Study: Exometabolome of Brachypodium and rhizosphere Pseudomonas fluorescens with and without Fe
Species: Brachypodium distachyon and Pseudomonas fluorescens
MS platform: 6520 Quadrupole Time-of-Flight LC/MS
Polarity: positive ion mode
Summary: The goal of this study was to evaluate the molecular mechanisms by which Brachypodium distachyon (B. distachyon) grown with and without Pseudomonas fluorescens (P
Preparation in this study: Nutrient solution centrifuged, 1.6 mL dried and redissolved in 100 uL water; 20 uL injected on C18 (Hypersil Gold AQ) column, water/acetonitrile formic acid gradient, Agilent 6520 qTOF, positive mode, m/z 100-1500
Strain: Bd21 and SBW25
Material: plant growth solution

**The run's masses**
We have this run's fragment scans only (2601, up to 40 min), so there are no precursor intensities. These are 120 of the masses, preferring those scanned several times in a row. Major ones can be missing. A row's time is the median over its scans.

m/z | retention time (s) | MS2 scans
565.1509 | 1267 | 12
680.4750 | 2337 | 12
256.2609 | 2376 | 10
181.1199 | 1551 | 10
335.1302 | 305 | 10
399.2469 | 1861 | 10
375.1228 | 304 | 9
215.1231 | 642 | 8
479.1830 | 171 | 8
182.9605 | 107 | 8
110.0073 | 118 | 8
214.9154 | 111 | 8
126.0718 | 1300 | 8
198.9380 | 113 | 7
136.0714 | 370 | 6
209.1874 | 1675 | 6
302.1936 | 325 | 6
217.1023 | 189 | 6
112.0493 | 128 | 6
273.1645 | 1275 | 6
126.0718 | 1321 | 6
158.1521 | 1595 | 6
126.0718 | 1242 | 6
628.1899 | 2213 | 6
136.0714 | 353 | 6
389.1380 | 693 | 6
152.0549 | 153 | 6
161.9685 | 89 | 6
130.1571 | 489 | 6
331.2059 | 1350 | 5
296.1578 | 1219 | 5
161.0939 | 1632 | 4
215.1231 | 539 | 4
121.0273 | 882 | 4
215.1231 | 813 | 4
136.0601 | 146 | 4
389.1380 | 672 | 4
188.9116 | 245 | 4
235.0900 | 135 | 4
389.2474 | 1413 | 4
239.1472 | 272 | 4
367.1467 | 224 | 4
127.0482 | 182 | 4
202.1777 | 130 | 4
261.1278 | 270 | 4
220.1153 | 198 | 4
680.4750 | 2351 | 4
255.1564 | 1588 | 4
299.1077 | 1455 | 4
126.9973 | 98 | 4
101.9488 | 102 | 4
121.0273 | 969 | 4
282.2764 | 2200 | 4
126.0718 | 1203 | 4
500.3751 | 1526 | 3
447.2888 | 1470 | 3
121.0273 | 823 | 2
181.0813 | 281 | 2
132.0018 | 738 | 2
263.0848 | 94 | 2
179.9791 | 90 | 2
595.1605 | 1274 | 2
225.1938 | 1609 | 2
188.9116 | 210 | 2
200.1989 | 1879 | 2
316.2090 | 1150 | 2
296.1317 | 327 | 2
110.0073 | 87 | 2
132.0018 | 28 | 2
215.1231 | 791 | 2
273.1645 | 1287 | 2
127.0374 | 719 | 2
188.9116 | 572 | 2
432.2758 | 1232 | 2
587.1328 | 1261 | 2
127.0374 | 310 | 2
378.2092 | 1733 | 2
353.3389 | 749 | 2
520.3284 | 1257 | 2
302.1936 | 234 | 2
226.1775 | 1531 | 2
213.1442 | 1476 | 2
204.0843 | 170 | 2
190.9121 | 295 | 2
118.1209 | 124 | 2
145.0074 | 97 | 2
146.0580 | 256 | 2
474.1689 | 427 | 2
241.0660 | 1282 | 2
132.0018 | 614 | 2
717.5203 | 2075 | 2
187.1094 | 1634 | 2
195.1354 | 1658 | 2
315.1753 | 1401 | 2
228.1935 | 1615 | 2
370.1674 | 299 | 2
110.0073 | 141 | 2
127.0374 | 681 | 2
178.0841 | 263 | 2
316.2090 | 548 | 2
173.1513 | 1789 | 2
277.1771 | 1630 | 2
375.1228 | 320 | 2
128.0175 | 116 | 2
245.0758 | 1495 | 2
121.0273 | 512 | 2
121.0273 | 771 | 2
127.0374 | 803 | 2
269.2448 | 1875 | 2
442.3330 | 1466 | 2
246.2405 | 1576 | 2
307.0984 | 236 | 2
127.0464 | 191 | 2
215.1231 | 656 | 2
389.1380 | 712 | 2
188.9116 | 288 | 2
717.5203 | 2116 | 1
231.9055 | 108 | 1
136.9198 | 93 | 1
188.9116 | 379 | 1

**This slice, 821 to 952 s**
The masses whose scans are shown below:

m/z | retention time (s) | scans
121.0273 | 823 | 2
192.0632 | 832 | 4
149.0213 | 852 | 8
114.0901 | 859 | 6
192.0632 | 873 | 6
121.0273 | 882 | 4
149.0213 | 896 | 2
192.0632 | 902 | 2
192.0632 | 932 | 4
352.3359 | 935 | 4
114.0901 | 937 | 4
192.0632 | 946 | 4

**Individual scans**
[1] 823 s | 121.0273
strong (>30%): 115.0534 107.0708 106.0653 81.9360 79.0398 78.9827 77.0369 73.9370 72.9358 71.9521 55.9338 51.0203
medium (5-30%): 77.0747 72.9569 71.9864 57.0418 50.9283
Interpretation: Tentative composition C7H5O2+. This scan alone may not settle the call. Much of the strong signal is not assigned to this ion.

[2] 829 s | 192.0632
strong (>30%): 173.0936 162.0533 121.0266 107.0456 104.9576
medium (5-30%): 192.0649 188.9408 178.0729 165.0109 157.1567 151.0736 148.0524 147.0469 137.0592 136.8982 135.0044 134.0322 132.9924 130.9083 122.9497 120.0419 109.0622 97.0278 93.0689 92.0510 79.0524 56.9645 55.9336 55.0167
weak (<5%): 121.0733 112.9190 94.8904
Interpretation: Tentative composition C10H10NO3+. This scan alone may not settle the call. Much of the strong signal is not assigned to this ion.

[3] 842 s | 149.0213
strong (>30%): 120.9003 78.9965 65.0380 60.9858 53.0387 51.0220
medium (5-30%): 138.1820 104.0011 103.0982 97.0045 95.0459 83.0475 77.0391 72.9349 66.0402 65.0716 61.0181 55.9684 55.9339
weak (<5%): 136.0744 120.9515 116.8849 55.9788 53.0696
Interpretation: Tentative composition C8H5O3+. This scan alone may not settle the call. Much of the strong signal is not assigned to this ion.

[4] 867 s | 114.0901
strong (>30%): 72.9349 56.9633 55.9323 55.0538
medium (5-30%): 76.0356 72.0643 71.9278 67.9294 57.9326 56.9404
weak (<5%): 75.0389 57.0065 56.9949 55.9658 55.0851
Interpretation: Reads as inorganic or metal-containing ion. Estimated probability 0.80.

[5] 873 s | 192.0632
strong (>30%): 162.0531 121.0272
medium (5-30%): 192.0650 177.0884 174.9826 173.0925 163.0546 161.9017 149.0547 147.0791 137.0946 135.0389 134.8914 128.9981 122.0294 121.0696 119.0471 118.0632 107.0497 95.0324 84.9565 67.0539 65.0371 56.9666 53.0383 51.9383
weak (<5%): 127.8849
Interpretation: Ion C10H10NO3+, likely [M+H]+ of C10H9NO3; structure open. This scan alone may not settle the call. Estimated probability 0.75.
Annotated peaks: 192.0650: C10H10NO3+ precursor | 162.0531: C9H8NO2+ loss of CH2O | 121.0272: C7H5O2+ loss of C3H5NO | 119.0471: C8H7O+ loss of C2H3NO2 | 118.0632: C8H8N+ loss of C2H2O3 | 67.0539: C5H7+ loss of C5H3NO3 | 65.0371: C5H5+ loss of C5H5NO3 | 53.0383: C4H5+ loss of C6H5NO3

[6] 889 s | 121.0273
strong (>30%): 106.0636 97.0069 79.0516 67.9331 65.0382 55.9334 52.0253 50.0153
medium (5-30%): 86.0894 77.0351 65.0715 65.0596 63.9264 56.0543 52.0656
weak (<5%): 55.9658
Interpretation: Tentative composition C7H5O2+. Much of the strong signal is not assigned to this ion.

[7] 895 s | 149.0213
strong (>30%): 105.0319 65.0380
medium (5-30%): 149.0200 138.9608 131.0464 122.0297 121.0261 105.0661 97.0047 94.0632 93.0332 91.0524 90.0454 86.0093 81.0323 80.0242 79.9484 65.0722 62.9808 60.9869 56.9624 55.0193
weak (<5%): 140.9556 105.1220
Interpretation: Tentative composition C8H5O3+. Estimated probability 0.71.
Annotated peaks: 105.0319: C7H5O+ loss of CO2 | 93.0332: C6H5O+ loss of C2O2 | 80.0242: C5H4O+• | 65.0380: C5H5+ loss of C3O3

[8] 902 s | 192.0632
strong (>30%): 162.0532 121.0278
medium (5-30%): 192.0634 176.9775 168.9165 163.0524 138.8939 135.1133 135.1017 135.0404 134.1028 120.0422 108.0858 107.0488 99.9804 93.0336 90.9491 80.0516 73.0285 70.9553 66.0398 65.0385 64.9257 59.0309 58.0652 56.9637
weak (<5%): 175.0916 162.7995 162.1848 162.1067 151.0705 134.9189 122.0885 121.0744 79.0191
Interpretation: Ion C10H10NO3+, likely [M+H]+ of C10H9NO3; structure open. This scan alone may not settle the call. Estimated probability 0.72.
Annotated peaks: 192.0634: C10H10NO3+ precursor | 162.0532: C9H8NO2+ loss of CH2O | 121.0278: C7H5O2+ loss of C3H5NO | 107.0488: C7H7O+ loss of C3H3NO2 | 93.0336: C6H5O+ loss of C4H5NO2 | 73.0285: C3H5O2+ loss of C7H5NO | 65.0385: C5H5+ loss of C5H5NO3

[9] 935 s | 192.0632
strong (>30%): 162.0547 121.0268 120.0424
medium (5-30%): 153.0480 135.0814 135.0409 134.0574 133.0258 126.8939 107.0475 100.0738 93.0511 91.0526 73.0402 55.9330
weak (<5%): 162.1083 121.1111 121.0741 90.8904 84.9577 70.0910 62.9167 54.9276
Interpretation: Tentative composition C10H10NO3+. Estimated probability 0.59.
Annotated peaks: 121.0268: C7H5O2+ loss of C3H5NO | 120.0424: C7H6NO+ loss of C3H4O2 | 107.0475: C7H7O+ loss of C3H3NO2 | 91.0526: C7H7+ loss of C3H3NO3

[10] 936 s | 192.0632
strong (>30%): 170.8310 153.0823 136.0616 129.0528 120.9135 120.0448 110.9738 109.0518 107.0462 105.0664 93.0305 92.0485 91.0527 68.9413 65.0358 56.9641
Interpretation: Tentative composition C10H10NO3+. This scan alone may not settle the call. Much of the strong signal is not assigned to this ion.

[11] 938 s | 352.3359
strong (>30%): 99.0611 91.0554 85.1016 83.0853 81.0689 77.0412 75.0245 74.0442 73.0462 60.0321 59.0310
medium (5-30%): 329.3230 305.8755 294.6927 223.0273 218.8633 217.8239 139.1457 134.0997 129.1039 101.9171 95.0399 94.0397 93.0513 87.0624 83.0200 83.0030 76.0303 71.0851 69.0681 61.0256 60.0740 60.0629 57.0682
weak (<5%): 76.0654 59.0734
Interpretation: Small ions: 83.0853 C6H11+, 81.0689 C6H9+, 71.0851 C5H11+.

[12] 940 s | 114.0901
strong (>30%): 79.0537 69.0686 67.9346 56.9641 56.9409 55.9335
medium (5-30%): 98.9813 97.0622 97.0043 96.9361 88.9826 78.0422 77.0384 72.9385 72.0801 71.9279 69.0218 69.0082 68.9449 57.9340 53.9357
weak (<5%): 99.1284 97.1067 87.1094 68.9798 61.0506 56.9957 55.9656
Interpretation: Ion C6H12NO+, likely [M+H]+ of C6H11NO; structure open. Much of the strong signal is not assigned to this ion.

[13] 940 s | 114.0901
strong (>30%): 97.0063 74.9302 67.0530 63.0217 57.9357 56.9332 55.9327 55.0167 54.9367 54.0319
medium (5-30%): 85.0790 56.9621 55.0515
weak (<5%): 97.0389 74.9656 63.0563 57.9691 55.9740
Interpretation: The ion is C6H12NO+. This scan alone may not settle the call. Much of the strong signal is not assigned to this ion.

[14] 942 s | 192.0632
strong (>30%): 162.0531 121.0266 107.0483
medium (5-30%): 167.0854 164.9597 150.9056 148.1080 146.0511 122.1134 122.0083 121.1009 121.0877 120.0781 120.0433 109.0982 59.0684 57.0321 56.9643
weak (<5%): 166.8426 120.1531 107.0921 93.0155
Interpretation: Tentative composition C10H10NO3+. Estimated probability 0.59.
Annotated peaks: 162.0531: C9H8NO2+ loss of CH2O | 121.0266: C7H5O2+ loss of C3H5NO | 120.0433: C7H6NO+ loss of C3H4O2 | 107.0483: C7H7O+ loss of C3H3NO2 | 57.0321: C3H5O+ loss of C7H5NO2

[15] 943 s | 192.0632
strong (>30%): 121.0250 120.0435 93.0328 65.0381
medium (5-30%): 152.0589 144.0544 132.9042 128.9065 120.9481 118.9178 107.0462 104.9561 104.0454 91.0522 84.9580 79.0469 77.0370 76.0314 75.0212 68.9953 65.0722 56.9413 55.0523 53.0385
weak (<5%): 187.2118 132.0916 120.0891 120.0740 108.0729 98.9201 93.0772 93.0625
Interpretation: Tentative composition C10H10NO3+. Estimated probability 0.57.
Annotated peaks: 120.0435: C7H6NO+ loss of C3H4O2 | 93.0328: C6H5O+ loss of C4H5NO2 | 77.0370: C6H5+ loss of C4H5NO3 | 65.0381: C5H5+ loss of C5H5NO3 | 53.0385: C4H5+ loss of C6H5NO3

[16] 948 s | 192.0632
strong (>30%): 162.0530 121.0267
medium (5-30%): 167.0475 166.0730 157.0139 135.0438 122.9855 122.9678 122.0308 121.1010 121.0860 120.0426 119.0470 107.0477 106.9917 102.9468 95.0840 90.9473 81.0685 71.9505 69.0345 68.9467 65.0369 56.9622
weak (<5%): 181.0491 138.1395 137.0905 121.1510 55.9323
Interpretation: Ion C10H10NO3+, likely [M+H]+ of C10H9NO3; structure open. This scan alone may not settle the call. Estimated probability 0.74.
Annotated peaks: 162.0530: C9H8NO2+ loss of CH2O | 135.0438: C8H7O2+ loss of C2H3NO | 121.0267: C7H5O2+ loss of C3H5NO | 120.0426: C7H6NO+ loss of C3H4O2 | 107.0477: C7H7O+ loss of C3H3NO2

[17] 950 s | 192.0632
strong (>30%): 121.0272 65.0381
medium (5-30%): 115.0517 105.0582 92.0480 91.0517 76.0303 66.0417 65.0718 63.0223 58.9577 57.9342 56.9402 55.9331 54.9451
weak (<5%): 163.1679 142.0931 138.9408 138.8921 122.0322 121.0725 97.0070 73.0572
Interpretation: Ion C10H10NO3+, likely [M+H]+ of C10H9NO3; structure open. This scan alone may not settle the call. Estimated probability 0.76.
Annotated peaks: 121.0272: C7H5O2+ loss of C3H5NO | 92.0480: C6H6N+ loss of C4H4O3 | 76.0303: C6H4+• | 65.0381: C5H5+ loss of C5H5NO3 | 63.0223: C5H3+ loss of C5H7NO3

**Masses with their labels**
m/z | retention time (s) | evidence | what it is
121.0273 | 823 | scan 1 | tentatively C7H5O2+ (the spectrum may be mixed)
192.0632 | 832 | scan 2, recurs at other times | tentatively C10H10NO3+ (the spectrum may be mixed) (perhaps background, or a peak's tail)
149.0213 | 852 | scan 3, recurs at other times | tentatively C8H5O3+ (the spectrum may be mixed) (perhaps background, or a peak's tail)
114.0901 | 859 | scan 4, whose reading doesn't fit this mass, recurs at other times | unassigned (perhaps background, or a peak's tail)
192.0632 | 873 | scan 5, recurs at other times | probably C10H9NO3 [M+H]+ (perhaps background, or a peak's tail)
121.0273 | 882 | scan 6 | tentatively C7H5O2+ (the spectrum may be mixed)
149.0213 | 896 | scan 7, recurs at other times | tentatively C8H5O3+ (perhaps background, or a peak's tail)
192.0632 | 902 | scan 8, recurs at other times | probably C10H9NO3 [M+H]+ (perhaps background, or a peak's tail)
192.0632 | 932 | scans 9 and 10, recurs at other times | tentatively C10H10NO3+ (perhaps background, or a peak's tail)
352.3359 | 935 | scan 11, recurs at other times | unassigned (perhaps background, or a peak's tail)
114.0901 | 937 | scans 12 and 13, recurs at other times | probably C6H11NO [M+H]+ (the spectrum may be mixed) (perhaps background, or a peak's tail)
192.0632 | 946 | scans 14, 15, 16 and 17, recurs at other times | probably C10H9NO3 [M+H]+ (perhaps background, or a peak's tail)